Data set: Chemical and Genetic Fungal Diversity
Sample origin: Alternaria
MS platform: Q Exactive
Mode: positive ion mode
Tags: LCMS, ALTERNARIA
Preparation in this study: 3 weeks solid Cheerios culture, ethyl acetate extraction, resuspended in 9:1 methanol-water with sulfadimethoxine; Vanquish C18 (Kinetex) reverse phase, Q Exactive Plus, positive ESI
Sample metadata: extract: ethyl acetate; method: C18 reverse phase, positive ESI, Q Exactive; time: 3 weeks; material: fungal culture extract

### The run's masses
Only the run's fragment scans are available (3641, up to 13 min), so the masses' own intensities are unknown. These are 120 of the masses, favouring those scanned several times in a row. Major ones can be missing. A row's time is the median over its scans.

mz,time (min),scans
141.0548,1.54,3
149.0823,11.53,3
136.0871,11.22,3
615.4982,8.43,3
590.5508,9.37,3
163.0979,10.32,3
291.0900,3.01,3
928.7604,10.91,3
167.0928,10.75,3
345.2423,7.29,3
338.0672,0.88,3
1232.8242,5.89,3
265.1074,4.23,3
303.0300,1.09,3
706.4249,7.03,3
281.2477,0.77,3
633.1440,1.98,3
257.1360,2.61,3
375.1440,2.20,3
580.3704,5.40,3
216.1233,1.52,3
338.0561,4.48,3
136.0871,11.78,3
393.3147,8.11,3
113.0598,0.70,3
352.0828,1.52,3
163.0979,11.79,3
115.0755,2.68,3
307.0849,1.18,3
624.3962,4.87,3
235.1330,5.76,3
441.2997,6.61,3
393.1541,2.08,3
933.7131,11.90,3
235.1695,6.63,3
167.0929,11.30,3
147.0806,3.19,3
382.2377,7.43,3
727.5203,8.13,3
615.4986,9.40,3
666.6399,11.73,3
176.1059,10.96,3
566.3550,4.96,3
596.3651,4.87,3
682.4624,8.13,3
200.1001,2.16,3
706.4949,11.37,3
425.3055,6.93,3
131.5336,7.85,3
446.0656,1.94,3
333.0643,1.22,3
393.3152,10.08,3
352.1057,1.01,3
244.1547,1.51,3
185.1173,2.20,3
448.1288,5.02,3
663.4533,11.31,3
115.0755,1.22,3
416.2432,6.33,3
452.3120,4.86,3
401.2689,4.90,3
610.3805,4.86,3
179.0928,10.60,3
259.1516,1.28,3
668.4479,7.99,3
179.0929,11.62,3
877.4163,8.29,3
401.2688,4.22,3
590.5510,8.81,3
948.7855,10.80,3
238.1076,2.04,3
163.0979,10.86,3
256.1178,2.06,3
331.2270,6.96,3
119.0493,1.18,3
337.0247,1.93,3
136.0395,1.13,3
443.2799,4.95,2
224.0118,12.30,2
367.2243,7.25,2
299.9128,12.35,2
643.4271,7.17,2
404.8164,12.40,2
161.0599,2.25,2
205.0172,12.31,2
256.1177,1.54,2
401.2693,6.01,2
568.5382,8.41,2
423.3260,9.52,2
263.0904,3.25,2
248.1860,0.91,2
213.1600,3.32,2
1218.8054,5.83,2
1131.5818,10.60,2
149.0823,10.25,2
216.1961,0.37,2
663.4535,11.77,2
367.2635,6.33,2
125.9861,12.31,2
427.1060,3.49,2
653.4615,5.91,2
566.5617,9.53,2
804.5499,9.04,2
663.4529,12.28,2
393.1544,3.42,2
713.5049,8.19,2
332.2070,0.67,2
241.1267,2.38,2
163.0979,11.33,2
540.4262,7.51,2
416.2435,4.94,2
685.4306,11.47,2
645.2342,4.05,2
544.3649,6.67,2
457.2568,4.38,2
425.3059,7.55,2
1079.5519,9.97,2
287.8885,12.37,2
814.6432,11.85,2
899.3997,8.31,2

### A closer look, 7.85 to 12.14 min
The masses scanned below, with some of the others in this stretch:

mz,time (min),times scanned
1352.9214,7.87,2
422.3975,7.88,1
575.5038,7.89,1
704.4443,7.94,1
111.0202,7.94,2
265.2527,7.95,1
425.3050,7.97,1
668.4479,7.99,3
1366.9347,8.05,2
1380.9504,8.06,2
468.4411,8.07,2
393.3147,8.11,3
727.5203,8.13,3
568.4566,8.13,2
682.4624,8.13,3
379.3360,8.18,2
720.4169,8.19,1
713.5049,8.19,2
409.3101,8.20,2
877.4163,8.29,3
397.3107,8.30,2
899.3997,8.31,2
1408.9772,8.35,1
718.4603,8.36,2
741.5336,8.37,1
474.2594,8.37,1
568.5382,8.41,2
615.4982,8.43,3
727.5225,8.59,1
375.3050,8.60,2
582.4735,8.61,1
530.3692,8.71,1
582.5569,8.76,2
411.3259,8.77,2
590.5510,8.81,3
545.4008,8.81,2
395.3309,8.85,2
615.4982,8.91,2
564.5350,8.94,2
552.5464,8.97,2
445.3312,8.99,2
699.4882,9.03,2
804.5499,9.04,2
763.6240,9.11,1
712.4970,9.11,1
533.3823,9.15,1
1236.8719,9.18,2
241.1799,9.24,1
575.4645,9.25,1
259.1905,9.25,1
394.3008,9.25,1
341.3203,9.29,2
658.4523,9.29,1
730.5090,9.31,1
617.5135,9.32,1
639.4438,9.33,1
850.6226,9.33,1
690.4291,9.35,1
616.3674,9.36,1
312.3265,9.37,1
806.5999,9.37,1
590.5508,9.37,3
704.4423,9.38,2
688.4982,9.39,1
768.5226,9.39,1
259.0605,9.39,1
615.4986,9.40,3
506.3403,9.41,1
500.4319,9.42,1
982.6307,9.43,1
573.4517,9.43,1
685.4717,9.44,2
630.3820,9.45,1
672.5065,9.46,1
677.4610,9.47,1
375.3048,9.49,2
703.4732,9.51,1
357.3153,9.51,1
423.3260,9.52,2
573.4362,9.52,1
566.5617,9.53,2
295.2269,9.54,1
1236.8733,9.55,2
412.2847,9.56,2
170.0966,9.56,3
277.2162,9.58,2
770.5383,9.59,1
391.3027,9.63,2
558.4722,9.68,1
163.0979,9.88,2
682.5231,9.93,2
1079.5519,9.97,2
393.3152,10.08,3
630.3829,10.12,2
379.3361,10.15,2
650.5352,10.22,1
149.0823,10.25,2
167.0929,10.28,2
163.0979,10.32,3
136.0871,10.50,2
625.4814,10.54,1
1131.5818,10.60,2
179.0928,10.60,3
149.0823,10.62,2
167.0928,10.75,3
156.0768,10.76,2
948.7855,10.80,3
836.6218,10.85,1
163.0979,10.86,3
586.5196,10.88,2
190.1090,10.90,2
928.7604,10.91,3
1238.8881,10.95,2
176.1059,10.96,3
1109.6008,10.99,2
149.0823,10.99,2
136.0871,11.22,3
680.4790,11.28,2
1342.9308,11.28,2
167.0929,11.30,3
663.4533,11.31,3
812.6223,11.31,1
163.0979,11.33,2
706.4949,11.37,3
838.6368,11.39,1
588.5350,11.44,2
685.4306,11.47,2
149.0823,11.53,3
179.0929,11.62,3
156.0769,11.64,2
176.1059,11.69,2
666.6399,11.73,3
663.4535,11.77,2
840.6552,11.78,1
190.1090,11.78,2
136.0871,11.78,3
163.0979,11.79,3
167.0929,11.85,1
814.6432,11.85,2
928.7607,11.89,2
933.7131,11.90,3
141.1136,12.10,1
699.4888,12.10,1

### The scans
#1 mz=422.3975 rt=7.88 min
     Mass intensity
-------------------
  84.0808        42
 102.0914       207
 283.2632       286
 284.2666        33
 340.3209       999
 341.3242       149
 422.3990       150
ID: The ion is C27H52NO2+. (p = 0.96).
Assigned peaks: 84.0808 C5H10N+; 102.0914 C5H12NO+; 283.2632 C18H35O2+ (C9H17N lost); 340.3209 C21H42NO2+ (C6H10 lost); 422.3990 C27H52NO2+ precursor

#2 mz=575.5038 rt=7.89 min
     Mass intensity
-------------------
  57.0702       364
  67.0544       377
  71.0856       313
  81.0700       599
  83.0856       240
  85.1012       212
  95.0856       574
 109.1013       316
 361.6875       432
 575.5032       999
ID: Low-mass fragments fit 109.1013 C8H13+, 95.0856 C7H11+, 85.1012 C6H13+, 83.0856 C6H11+, 81.0700 C6H9+, 71.0856 C5H11+, 67.0544 C5H7+, 57.0702 C4H9+.

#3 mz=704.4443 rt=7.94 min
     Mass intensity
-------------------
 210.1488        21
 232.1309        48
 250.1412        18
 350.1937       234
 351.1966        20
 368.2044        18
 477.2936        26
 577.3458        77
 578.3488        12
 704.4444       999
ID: Level 2: Enniatin A | C36H63N3O9 | [M+Na]+ | CCC(C)C1C(=O)OC(C(C)C)C(=O)N(C)C(C(C)CC)C(=O)OC(C(C)C)C(=O)N(C)C(C(C)CC)C(=O)OC(C(C)C)C(=O)N1C No standard was run, so an isomer is possible.
Assigned peaks: 210.1488 C12H20NO2+; 232.1309 C12H19NNaO2+; 250.1412 C12H21NNaO3+; 477.2936 C24H42N2NaO6+; 577.3458 C29H50N2NaO8+ (C7H13NO lost); 704.4444 C36H63N3NaO9+ precursor

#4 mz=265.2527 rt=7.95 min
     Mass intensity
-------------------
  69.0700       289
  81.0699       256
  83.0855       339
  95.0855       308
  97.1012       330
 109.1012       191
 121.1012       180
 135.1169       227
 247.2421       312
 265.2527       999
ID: The ion is C18H33O+. (p = 1.00). Class: Fatty Acyls.
Assigned peaks: 69.0700 C5H9+ (C13H24O lost); 81.0699 C6H9+ (C12H24O lost); 83.0855 C6H11+ (C12H22O lost); 95.0855 C7H11+ (C11H22O lost); 97.1012 C7H13+ (C11H20O lost); 109.1012 C8H13+ (C10H20O lost); 121.1012 C9H13+ (C9H20O lost); 135.1169 C10H15+ (C8H18O lost); 247.2421 C18H31+ (H2O lost); 265.2527 C18H33O+ precursor

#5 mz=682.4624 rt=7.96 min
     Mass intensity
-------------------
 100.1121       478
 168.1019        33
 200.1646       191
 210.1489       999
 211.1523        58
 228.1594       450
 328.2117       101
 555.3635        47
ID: Level 2: Enniatin A | C36H63N3O9 | [M+H]+ | CCC(C)C1C(=O)OC(C(C)C)C(=O)N(C)C(C(C)CC)C(=O)OC(C(C)C)C(=O)N(C)C(C(C)CC)C(=O)OC(C(C)C)C(=O)N1C Regioisomers cannot be ruled out by MS2. (Organic acids and derivatives > Peptidomimetics).
Assigned peaks: 100.1121 C6H14N+; 200.1646 C11H22NO2+; 210.1489 C12H20NO2+; 228.1594 C12H22NO3+; 328.2117 C17H30NO5+

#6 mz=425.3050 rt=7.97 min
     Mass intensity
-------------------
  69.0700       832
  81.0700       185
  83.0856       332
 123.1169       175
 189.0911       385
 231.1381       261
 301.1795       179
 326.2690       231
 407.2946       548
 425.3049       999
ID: The ion is C28H41O3+. (p = 1.00).
Assigned peaks: 69.0700 C5H9+; 81.0700 C6H9+; 83.0856 C6H11+; 123.1169 C9H15+; 189.0911 C12H13O2+; 231.1381 C15H19O2+ (C13H22O lost); 301.1795 C19H25O3+ (C9H16 lost); 407.2946 C28H39O2+ (H2O lost); 425.3049 C28H41O3+ precursor

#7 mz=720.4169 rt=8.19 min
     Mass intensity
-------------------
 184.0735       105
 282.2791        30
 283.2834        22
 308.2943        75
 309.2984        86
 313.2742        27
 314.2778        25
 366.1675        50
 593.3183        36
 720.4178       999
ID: This mass peaks at the same time as that of scan 5, and the two masses fit one molecule, C36H63N3O9, as [M+H]+ there and [M+K]+ here. Going by this scan only: No annotation.

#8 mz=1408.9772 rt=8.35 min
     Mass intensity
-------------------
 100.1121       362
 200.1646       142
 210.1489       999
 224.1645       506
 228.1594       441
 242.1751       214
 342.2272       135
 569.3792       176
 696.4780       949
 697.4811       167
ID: Ion C74H134N7O18+, likely [2M+NH4]+ of C37H65N3O9; structure open. (p = 0.88). Class: Peptidomimetics. Another ion of the same compound would help confirm this.
Assigned peaks: 100.1121 C6H14N+; 200.1646 C11H22NO2+; 210.1489 C12H20NO2+; 224.1645 C13H22NO2+; 228.1594 C12H22NO3+; 242.1751 C13H24NO3+; 342.2272 C18H32NO5+

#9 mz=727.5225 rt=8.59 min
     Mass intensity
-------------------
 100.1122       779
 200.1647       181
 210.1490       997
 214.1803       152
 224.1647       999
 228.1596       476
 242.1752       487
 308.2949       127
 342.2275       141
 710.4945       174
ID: Ion C38H71N4O9+, likely [M+NH4]+ of C38H67N3O9; structure open. (p = 0.98). Class: Peptidomimetics.
Assigned peaks: 100.1122 C6H14N+; 200.1647 C11H22NO2+; 210.1490 C12H20NO2+; 214.1803 C12H24NO2+; 224.1647 C13H22NO2+; 228.1596 C12H22NO3+; 242.1752 C13H24NO3+; 308.2949 C20H38NO+; 342.2275 C18H32NO5+; 710.4945 C38H68N3O9+ (NH3 lost)

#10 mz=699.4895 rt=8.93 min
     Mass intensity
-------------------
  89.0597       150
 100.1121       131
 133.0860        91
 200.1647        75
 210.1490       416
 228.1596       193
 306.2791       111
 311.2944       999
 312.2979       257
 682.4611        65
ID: Tentative composition C36H67N4O9+. Another ion of the same compound would help confirm this. (p = 0.74).
Assigned peaks: 100.1121 C6H14N+; 200.1647 C11H22NO2+; 210.1490 C12H20NO2+; 228.1596 C12H22NO3+; 306.2791 C20H36NO+; 311.2944 C20H39O2+

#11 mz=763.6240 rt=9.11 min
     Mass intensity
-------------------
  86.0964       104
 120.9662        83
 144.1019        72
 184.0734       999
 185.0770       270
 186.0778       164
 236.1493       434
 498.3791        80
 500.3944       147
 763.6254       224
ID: Low-mass fragments fit 144.1019 C7H14NO2+, 86.0964 C5H12N+.

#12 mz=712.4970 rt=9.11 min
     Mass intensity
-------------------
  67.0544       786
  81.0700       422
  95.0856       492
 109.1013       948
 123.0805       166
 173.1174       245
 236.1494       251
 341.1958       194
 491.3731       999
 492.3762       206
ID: Tentative composition C37H71NNaO10+. Another ion of the same compound would help confirm this. (p = 0.75).
Assigned peaks: 67.0544 C5H7+; 81.0700 C6H9+; 95.0856 C7H11+; 109.1013 C8H13+; 123.0805 C8H11O+; 173.1174 C9H17O3+; 236.1494 C10H22NO5+; 341.1958 C18H29O6+; 491.3731 C28H52NaO5+

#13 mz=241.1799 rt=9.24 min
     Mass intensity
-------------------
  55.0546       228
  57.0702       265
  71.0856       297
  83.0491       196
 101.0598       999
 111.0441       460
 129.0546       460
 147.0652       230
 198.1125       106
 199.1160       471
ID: Tentatively Mono(2-ethylhexyl) adipate, CCCCC(CC)COC(=O)CCCCC(=O)O or a related isomer (C14H26O4, [M+H-H2O]+). (p = 0.51).
Assigned peaks: 55.0546 C4H7+ (C10H18O3 lost); 57.0702 C4H9+ (C10H16O3 lost); 71.0856 C5H11+ (C9H14O3 lost); 83.0491 C5H7O+ (C9H18O2 lost); 101.0598 C5H9O2+ (C9H16O lost); 111.0441 C6H7O2+ (C8H18O lost); 129.0546 C6H9O3+ (C8H16 lost)

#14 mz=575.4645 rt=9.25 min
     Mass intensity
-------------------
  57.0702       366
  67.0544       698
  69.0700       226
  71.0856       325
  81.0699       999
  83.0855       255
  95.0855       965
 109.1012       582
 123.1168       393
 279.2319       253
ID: Tentative composition C36H63O5+.
Assigned peaks: 57.0702 C4H9+; 67.0544 C5H7+; 69.0700 C5H9+; 71.0856 C5H11+; 81.0699 C6H9+; 83.0855 C6H11+; 95.0855 C7H11+; 109.1012 C8H13+; 123.1168 C9H15+; 279.2319 C18H31O2+

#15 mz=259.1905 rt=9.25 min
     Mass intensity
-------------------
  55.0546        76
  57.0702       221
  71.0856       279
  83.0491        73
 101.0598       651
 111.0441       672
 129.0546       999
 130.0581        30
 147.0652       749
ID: Appears at about the same time as scan 13, and the two masses fit one molecule, C14H26O4, as [M+H-H2O]+ there and [M+H]+ here. Likely Mono(2-ethylhexyl) adipate, CCCCC(CC)COC(=O)CCCCC(=O)O or a close isomer (C14H26O4, [M+H]+). (p = 0.83). Class: Fatty Acyls.
Candidates for C14H26O4 [M+H]+, with the chance of each: Mono(2-ethylhexyl) adipate, CCCCC(CC)COC(=O)CCCCC(=O)O, p=40%; Diisobutyl adipate, CC(C)COC(=O)CCCCC(=O)OCC(C)C, p=4%; none of these, p=56%
Assigned peaks: 55.0546 C4H7+; 57.0702 C4H9+; 71.0856 C5H11+ (C9H16O4 lost); 83.0491 C5H7O+ (C9H20O3 lost); 101.0598 C5H9O2+ (C9H18O2 lost); 111.0441 C6H7O2+; 129.0546 C6H9O3+ (C8H18O lost); 147.0652 C6H11O4+ (C8H16 lost)

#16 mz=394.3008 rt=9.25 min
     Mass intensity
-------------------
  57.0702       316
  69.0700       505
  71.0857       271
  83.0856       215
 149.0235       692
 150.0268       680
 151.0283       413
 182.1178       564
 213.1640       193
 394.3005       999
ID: Low-mass fragments fit 83.0856 C6H11+, 71.0857 C5H11+, 69.0700 C5H9+, 57.0702 C4H9+.

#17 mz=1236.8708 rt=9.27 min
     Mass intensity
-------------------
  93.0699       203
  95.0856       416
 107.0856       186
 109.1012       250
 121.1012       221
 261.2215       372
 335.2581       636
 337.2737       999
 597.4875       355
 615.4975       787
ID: Low-mass fragments fit 121.1012 C9H13+, 109.1012 C8H13+, 107.0856 C8H11+, 95.0856 C7H11+, 93.0699 C7H9+.

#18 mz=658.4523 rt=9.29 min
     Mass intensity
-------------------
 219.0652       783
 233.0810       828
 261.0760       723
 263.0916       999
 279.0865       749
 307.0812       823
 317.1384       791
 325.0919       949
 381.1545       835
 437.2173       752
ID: Tentative composition C35H64NO10+. (p = 0.67).
Assigned peaks: 219.0652 C12H11O4+; 233.0810 C13H13O4+; 261.0760 C14H13O5+; 263.0916 C14H15O5+; 279.0865 C14H15O6+; 307.0812 C15H15O7+; 317.1384 C18H21O5+; 325.0919 C15H17O8+

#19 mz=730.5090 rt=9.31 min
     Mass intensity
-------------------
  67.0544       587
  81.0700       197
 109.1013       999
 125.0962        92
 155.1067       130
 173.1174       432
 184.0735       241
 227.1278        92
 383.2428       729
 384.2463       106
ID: Candidate ion formulas, none certain: C39H72NO11+, score 0.66. Under C39H72NO11+: assigned ions: 383.2428 C21H35O6+, 227.1278 C12H19O4+, 173.1174 C9H17O3+, 155.1067 C9H15O2+, 125.0962 C8H13O+, 109.1013 C8H13+, 81.0700 C6H9+, 67.0544 C5H7+.

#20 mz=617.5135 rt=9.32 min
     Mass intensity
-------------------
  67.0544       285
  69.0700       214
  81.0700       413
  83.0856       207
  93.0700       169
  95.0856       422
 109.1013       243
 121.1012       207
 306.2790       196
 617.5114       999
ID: Tentative composition C39H69O5+. (p = 0.70).
Assigned peaks: 67.0544 C5H7+; 69.0700 C5H9+; 81.0700 C6H9+; 83.0856 C6H11+; 93.0700 C7H9+; 95.0856 C7H11+; 109.1013 C8H13+; 121.1012 C9H13+; 617.5114 C39H69O5+ precursor

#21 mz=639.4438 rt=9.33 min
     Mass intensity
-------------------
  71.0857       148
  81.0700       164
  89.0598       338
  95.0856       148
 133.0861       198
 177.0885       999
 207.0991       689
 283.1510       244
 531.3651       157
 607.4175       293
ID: Losses from the precursor: CH4O to 607.4175. Low-mass fragments fit 133.0861 C6H13O3+, 95.0856 C7H11+, 89.0598 C4H9O2+, 81.0700 C6H9+, 71.0857 C5H11+. Often a marker: 133.0861 (polyethylene glycol unit), 89.0598 (polyethylene glycol unit); isomers are possible.

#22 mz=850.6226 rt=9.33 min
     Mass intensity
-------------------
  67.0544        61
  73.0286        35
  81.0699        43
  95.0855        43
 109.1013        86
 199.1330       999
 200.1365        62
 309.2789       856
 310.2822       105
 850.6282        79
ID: Low-mass fragments fit 109.1013 C8H13+, 67.0544 C5H7+.

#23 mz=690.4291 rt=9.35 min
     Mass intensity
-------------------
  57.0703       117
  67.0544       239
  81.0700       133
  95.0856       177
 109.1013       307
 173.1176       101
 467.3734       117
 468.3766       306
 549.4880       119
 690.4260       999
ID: Candidate ion formulas, none certain: C35H61N3NaO9+, score 0.85. The first would be C35H61N3O9 as [M+Na]+. Under C35H61N3NaO9+: assigned ions: 468.3766 C24H51N3NaO4+, 467.3734 C28H51O5+, 173.1176 C9H17O3+, 109.1013 C8H13+, 95.0856 C7H11+, 81.0700 C6H9+, 67.0544 C5H7+, 57.0703 C4H9+.

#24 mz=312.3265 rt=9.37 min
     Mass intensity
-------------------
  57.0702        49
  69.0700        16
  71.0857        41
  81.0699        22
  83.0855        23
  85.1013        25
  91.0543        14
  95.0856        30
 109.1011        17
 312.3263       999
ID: Ion C20H42NO+, likely [M+H]+ of C20H41NO; structure open. (p = 0.86).
Assigned peaks: 57.0702 C4H9+; 69.0700 C5H9+; 71.0857 C5H11+; 81.0699 C6H9+; 83.0855 C6H11+; 85.1013 C6H13+; 95.0856 C7H11+; 109.1011 C8H13+; 312.3263 C20H42NO+ precursor

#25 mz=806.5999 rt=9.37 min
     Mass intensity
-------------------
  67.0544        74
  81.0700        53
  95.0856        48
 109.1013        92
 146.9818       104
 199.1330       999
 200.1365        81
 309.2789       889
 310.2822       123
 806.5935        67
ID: Low-mass fragments fit 109.1013 C8H13+, 81.0700 C6H9+, 67.0544 C5H7+.

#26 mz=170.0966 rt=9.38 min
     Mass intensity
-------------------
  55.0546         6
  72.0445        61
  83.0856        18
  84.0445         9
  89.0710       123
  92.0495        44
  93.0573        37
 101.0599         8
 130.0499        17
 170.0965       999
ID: The ion is C12H12N+.

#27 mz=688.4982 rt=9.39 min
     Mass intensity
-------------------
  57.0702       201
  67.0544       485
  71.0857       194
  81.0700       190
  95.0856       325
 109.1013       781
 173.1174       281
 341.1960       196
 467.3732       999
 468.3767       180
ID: Low-mass fragments fit 173.1174 C9H17O3+, 109.1013 C8H13+, 95.0856 C7H11+, 81.0700 C6H9+, 71.0857 C5H11+, 67.0544 C5H7+, 57.0702 C4H9+. Candidate ion formulas, none certain: C37H70NO10+, score 0.46.

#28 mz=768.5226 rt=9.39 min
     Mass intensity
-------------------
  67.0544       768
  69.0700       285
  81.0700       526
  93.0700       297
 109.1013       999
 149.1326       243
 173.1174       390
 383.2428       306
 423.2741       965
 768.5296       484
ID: Low-mass fragments fit 173.1174 C9H17O3+, 149.1326 C11H17+, 109.1013 C8H13+, 93.0700 C7H9+, 81.0700 C6H9+, 69.0700 C5H9+, 67.0544 C5H7+.

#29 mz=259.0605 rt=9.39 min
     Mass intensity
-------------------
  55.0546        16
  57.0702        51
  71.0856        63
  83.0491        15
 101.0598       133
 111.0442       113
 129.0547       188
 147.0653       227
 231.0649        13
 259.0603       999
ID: Tentative composition C14H11O5+.

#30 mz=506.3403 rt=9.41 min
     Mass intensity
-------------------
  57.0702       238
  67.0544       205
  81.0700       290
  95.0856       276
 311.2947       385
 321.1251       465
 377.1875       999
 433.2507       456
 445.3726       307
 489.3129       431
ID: Tentative composition C29H49NO4P+. (p = 0.51).
Assigned peaks: 57.0702 C4H9+; 67.0544 C5H7+; 81.0700 C6H9+; 95.0856 C7H11+; 321.1251 C17H22O4P+ (C12H27N lost); 377.1875 C21H30O4P+ (C8H19N lost); 433.2507 C25H38O4P+ (C4H11N lost); 489.3129 C29H46O4P+ (NH3 lost)

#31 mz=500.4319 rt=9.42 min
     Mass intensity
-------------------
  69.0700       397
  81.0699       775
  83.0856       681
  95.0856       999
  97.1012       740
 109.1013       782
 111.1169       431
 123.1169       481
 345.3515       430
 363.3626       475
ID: Candidate ion formulas, none certain: C29H58NO5+, score 0.58. Under C29H58NO5+: assigned product ions: 363.3626 C25H47O+, 123.1169 C9H15+, 111.1169 C8H15+, 109.1013 C8H13+, 97.1012 C7H13+, 95.0856 C7H11+, 83.0856 C6H11+, 81.0699 C6H9+, 69.0700 C5H9+.

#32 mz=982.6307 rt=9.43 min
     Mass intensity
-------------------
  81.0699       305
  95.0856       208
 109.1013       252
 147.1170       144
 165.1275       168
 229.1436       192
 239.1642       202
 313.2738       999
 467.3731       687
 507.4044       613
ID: Low-mass fragments fit 165.1275 C11H17O+, 147.1170 C11H15+, 109.1013 C8H13+, 95.0856 C7H11+, 81.0699 C6H9+.

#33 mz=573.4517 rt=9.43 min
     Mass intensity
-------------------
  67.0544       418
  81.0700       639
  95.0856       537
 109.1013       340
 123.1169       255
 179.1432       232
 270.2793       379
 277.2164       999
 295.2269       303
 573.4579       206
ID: Tentative composition C36H61O5+. (p = 0.55).
Assigned peaks: 67.0544 C5H7+; 81.0700 C6H9+; 95.0856 C7H11+; 109.1013 C8H13+; 123.1169 C9H15+; 179.1432 C12H19O+; 277.2164 C18H29O2+; 295.2269 C18H31O3+; 573.4579 C36H61O5+ precursor

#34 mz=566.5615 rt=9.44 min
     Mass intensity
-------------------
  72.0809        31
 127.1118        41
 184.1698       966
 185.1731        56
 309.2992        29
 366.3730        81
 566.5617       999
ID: Ion C35H72N3O2+, likely [M+H]+ of C35H71N3O2; structure open. (p = 0.88). Class: Fatty Acyls.
Candidates for C35H71N3O2 [M+H]+, with the chance of each: CCCCCCCCCCCCCCCCCCCC(=O)NCCCCNCCCNC(=O)CCCCCCC (in silico), p=14%; none of these, p=86%
Assigned peaks: 127.1118 C8H15O+; 184.1698 C11H22NO+; 366.3730 C24H48NO+; 566.5617 C35H72N3O2+ precursor

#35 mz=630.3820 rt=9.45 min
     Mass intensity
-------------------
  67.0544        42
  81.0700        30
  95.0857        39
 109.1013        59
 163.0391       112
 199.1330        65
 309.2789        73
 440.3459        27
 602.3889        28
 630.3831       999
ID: Tentative composition C31H53N5NaO7+. (p = 0.63).
Assigned peaks: 67.0544 C5H7+; 81.0700 C6H9+; 95.0857 C7H11+; 109.1013 C8H13+; 163.0391 C9H7O3+; 199.1330 C11H19O3+; 309.2789 C20H37O2+; 602.3889 C30H53N5NaO6+ (CO lost); 630.3831 C31H53N5NaO7+ precursor

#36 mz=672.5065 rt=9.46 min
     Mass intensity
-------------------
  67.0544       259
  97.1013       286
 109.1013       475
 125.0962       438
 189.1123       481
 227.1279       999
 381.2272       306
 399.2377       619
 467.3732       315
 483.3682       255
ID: Tentative composition C37H70NO9+.
Assigned peaks: 67.0544 C5H7+; 97.1013 C7H13+; 109.1013 C8H13+; 125.0962 C8H13O+; 189.1123 C9H17O4+; 227.1279 C12H19O4+; 399.2377 C21H35O7+; 467.3732 C28H51O5+; 483.3682 C28H51O6+ (C9H19NO3 lost)

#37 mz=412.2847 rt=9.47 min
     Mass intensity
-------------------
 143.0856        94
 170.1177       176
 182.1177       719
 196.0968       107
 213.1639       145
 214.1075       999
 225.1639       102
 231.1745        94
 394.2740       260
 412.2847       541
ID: The ion is C26H38NO3+. (p = 0.99).
Assigned peaks: 143.0856 C11H11+; 170.1177 C9H16NO2+; 182.1177 C10H16NO2+; 196.0968 C10H14NO3+; 213.1639 C16H21+ (C10H17NO3 lost); 225.1639 C17H21+ (C9H17NO3 lost); 231.1745 C16H23O+ (C10H15NO2 lost); 394.2740 C26H36NO2+ (H2O lost); 412.2847 C26H38NO3+ precursor

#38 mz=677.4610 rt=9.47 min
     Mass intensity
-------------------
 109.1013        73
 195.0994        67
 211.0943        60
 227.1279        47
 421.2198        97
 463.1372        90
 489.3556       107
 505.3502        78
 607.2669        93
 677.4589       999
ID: Low-mass fragments fit 109.1013 C8H13+.

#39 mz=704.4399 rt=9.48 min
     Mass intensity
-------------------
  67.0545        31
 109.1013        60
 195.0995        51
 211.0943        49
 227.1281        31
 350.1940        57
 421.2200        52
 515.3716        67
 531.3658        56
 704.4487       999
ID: Low-mass fragments fit 109.1013 C8H13+, 67.0545 C5H7+.

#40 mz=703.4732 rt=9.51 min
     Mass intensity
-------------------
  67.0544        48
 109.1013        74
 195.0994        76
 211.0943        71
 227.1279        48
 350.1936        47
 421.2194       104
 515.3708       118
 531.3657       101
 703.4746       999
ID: Tentative composition C39H68NaO9+.
Assigned peaks: 67.0544 C5H7+; 109.1013 C8H13+; 195.0994 C9H16NaO3+; 211.0943 C9H16NaO4+; 227.1279 C12H19O4+; 421.2194 C21H34NaO7+; 515.3708 C30H52NaO5+ (C9H16O4 lost); 531.3657 C30H52NaO6+ (C9H16O3 lost); 703.4746 C39H68NaO9+ precursor

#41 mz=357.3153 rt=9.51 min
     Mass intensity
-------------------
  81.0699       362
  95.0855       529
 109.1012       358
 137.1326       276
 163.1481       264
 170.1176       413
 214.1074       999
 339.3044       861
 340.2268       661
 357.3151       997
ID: Ion C25H41O+, likely [M+H]+ of C25H40O; structure open. (p = 0.75).
Assigned peaks: 81.0699 C6H9+; 95.0855 C7H11+; 109.1012 C8H13+; 137.1326 C10H17+; 163.1481 C12H19+ (C13H22O lost); 339.3044 C25H39+ (H2O lost); 357.3151 C25H41O+ precursor

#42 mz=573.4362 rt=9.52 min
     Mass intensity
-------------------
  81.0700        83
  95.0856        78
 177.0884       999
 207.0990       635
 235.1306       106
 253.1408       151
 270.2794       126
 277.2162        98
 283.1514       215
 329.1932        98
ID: Low-mass fragments fit 95.0856 C7H11+, 81.0700 C6H9+.

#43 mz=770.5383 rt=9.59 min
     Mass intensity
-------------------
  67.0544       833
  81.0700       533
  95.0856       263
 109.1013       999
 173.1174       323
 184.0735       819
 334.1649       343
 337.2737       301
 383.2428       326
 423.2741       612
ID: Low-mass fragments fit 173.1174 C9H17O3+, 109.1013 C8H13+, 95.0856 C7H11+, 81.0700 C6H9+, 67.0544 C5H7+.

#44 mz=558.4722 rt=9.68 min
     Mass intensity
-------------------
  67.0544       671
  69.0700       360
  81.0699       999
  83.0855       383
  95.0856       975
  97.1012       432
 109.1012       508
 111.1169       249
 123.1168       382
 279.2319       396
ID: Candidate ion formulas, none certain: C32H64NO6+, score 0.86. The first would be C32H60O6 as [M+NH4]+. Under C32H64NO6+: peaks explained: 279.2319 C18H31O2+, 123.1168 C9H15+, 111.1169 C8H15+, 109.1012 C8H13+, 97.1012 C7H13+, 95.0856 C7H11+, 83.0855 C6H11+, 81.0699 C6H9+, 69.0700 C5H9+, 67.0544 C5H7+.

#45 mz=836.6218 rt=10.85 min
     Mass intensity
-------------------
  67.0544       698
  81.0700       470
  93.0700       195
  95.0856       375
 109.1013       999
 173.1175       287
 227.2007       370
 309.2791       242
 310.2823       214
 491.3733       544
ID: Low-mass fragments fit 173.1175 C9H17O3+, 109.1013 C8H13+, 95.0856 C7H11+, 93.0700 C7H9+, 81.0700 C6H9+, 67.0544 C5H7+.

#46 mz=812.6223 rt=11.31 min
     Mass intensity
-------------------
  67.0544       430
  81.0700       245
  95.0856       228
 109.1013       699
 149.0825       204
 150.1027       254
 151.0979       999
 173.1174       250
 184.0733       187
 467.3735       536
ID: Low-mass fragments fit 173.1174 C9H17O3+, 151.0979 C7H11N4+, 150.1027 C8H12N3+, 149.0825 C7H9N4+, 109.1013 C8H13+, 95.0856 C7H11+, 81.0700 C6H9+, 67.0544 C5H7+.

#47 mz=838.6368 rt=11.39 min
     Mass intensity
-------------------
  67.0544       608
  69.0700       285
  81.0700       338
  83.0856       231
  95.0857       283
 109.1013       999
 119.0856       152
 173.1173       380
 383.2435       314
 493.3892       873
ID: Low-mass fragments fit 173.1173 C9H17O3+, 119.0856 C9H11+, 109.1013 C8H13+, 95.0857 C7H11+, 83.0856 C6H11+, 81.0700 C6H9+, 69.0700 C5H9+, 67.0544 C5H7+.

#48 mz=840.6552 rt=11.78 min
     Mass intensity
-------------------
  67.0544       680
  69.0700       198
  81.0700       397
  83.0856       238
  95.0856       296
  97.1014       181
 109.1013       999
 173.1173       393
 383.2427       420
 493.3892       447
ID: Ion C48H90NO10+, likely [M+NH4]+ of C48H86O10; structure open. (p = 0.76).
Assigned peaks: 67.0544 C5H7+; 69.0700 C5H9+; 81.0700 C6H9+; 83.0856 C6H11+; 95.0856 C7H11+; 97.1014 C7H13+; 109.1013 C8H13+; 173.1173 C9H17O3+; 383.2427 C21H35O6+; 493.3892 C30H53O5+

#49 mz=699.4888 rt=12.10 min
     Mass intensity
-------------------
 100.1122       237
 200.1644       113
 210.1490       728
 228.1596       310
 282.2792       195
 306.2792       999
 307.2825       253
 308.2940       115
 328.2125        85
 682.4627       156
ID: Tentatively Enniatin A, CCC(C)C1C(=O)OC(C(C)C)C(=O)N(C)C(C(C)CC)C(=O)OC(C(C)C)C(=O)N(C)C(C(C)CC)C(=O)OC(C(C)C)C(=O)N1C or a related isomer (C36H63N3O9, [M+NH4]+). (p = 0.51). Class: Peptidomimetics.
Assigned peaks: 100.1122 C6H14N+; 200.1644 C11H22NO2+; 210.1490 C12H20NO2+; 228.1596 C12H22NO3+; 282.2792 C18H36NO+; 306.2792 C20H36NO+; 308.2940 C20H38NO+; 328.2125 C17H30NO5+; 682.4627 C36H64N3O9+ (NH3 lost)

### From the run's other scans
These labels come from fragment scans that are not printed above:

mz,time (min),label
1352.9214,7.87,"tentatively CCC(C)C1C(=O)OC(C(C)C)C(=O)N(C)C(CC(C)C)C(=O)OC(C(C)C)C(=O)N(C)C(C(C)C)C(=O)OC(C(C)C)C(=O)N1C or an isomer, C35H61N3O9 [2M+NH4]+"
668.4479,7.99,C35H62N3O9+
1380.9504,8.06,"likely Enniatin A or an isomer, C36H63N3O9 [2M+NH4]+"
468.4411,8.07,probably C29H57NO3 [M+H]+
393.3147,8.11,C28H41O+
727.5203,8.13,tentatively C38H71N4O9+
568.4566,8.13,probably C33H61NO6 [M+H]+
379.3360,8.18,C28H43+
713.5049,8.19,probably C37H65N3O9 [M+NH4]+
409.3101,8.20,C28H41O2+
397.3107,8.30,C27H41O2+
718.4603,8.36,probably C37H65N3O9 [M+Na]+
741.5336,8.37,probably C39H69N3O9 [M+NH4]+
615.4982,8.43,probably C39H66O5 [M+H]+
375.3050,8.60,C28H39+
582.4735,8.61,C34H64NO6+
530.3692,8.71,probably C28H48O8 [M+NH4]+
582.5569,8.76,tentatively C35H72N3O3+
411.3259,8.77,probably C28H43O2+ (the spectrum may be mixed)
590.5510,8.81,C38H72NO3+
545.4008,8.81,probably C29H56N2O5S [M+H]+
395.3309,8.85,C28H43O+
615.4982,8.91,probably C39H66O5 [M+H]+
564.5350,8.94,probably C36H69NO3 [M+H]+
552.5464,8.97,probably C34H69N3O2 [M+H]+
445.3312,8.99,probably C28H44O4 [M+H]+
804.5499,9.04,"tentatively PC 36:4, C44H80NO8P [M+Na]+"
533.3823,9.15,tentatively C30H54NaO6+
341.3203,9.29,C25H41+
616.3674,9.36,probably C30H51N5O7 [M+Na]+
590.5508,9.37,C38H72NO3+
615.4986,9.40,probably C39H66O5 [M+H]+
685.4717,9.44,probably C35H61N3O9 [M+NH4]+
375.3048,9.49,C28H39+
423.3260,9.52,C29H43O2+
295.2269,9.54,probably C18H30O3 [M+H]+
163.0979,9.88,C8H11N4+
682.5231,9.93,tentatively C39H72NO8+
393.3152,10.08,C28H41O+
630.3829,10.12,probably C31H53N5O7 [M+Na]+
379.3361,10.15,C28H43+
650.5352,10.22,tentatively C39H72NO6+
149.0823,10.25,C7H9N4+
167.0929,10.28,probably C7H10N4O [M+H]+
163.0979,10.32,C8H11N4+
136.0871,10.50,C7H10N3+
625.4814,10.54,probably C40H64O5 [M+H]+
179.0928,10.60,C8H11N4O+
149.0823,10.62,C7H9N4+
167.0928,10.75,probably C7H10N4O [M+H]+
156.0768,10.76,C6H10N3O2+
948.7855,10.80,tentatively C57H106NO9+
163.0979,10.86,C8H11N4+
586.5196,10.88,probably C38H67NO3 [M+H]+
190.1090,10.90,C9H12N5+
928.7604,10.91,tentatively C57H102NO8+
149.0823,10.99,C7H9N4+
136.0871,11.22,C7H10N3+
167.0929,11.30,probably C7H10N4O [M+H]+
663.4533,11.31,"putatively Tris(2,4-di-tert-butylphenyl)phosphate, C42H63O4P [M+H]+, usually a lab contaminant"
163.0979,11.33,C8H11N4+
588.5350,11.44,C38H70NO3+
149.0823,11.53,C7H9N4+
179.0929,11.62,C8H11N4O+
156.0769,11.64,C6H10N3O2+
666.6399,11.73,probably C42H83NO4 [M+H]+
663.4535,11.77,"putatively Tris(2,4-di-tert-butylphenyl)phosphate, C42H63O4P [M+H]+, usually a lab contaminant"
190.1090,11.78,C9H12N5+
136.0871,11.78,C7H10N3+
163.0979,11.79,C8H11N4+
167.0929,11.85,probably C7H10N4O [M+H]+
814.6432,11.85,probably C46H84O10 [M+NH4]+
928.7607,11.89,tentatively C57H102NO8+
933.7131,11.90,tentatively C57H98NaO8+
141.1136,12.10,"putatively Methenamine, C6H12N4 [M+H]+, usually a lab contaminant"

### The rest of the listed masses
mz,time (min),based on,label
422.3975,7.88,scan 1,C27H52NO2+
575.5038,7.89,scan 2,unknown
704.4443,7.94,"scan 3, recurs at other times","putatively Enniatin A or an isomer, C36H63N3O9 [M+Na]+ (perhaps background, or a peak's tail)"
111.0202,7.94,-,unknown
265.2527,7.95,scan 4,C18H33O+
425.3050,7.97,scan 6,C28H41O3+
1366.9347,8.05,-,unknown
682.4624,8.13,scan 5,"putatively Enniatin A or an isomer, C36H63N3O9 [M+H]+"
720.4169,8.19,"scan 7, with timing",probably [M+K]+ of the molecule that gives 682.4624 (putatively Enniatin A or an isomer)
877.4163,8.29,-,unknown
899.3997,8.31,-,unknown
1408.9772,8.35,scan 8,probably C37H65N3O9 [2M+NH4]+
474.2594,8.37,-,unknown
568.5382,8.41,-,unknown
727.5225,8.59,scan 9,probably C38H67N3O9 [M+NH4]+
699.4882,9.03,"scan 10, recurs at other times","tentatively C36H67N4O9+ (perhaps background, or a peak's tail)"
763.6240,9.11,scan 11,unknown
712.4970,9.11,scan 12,tentatively C37H71NNaO10+
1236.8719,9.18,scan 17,unknown
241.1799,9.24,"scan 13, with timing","probably [M+H-H2O]+ of the molecule that gives 259.1905 (likely Mono(2-ethylhexyl) adipate or an isomer), usually a lab contaminant"
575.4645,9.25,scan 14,tentatively C36H63O5+
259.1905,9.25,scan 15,"likely Mono(2-ethylhexyl) adipate or an isomer, C14H26O4 [M+H]+, usually a lab contaminant"
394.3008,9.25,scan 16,unknown
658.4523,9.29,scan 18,tentatively C35H64NO10+
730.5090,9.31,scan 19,unknown
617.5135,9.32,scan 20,tentatively C39H69O5+
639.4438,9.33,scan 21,unknown
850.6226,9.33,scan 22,unknown
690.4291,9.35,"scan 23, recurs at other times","unknown (perhaps background, or a peak's tail)"
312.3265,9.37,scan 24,probably C20H41NO [M+H]+
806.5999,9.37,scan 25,unknown
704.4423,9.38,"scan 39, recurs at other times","unknown (perhaps background, or a peak's tail)"
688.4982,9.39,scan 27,unknown
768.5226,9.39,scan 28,unknown
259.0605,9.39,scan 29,tentatively C14H11O5+
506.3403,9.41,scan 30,tentatively C29H49NO4P+
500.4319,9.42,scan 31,unknown
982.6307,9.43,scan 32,unknown
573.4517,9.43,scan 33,tentatively C36H61O5+
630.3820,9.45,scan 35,tentatively C31H53N5NaO7+
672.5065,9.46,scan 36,tentatively C37H70NO9+
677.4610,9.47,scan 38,unknown
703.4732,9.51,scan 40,tentatively C39H68NaO9+
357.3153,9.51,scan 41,probably C25H40O [M+H]+
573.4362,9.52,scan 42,unknown
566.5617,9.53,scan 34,probably C35H71N3O2 [M+H]+
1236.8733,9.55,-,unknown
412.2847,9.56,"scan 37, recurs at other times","C26H38NO3+ (perhaps background, or a peak's tail)"
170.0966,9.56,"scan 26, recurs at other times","probably C12H12N+ (perhaps background, or a peak's tail)"
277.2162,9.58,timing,probably [M+H-H2O]+ of the molecule that gives 295.2269 (C18H30O3)
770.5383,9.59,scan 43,unknown
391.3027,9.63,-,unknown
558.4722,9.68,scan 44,unknown
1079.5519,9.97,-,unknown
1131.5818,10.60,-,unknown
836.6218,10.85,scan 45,unknown
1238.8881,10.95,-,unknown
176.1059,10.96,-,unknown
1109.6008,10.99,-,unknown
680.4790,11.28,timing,"probably [M+NH4]+ of the molecule that gives 663.4533 (putatively Tris(2,4-di-tert-butylphenyl)phosphate), usually a lab contaminant"
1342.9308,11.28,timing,"probably [2M+NH4]+ of the molecule that gives 663.4533 (putatively Tris(2,4-di-tert-butylphenyl)phosphate), usually a lab contaminant"
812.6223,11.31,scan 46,unknown
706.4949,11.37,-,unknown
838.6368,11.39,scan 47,unknown
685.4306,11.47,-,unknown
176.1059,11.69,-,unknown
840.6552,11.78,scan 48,probably C48H86O10 [M+NH4]+
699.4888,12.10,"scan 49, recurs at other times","tentatively Enniatin A or an isomer, C36H63N3O9 [M+NH4]+ (perhaps background, or a peak's tail)"

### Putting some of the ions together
- At 8.13 min, 2 masses probably come from one molecule, putatively Enniatin A or an isomer (C36H63N3O9): 682.4624 [M+H]+ and 720.4169 [M+K]+.
- At 9.25 min, 2 masses probably come from one molecule, likely Mono(2-ethylhexyl) adipate or an isomer (C14H26O4), usually a lab contaminant: 259.1905 [M+H]+ and 241.1799 [M+H-H2O]+.
- At 9.54 min, 2 masses probably come from one molecule, C18H30O3: 295.2269 [M+H]+ and 277.2162 [M+H-H2O]+.
- At 11.31 min, 3 masses probably come from one molecule, putatively Tris(2,4-di-tert-butylphenyl)phosphate (C42H63O4P), usually a lab contaminant: 663.4533 [M+H]+, 680.4790 [M+NH4]+ and 1342.9308 [2M+NH4]+.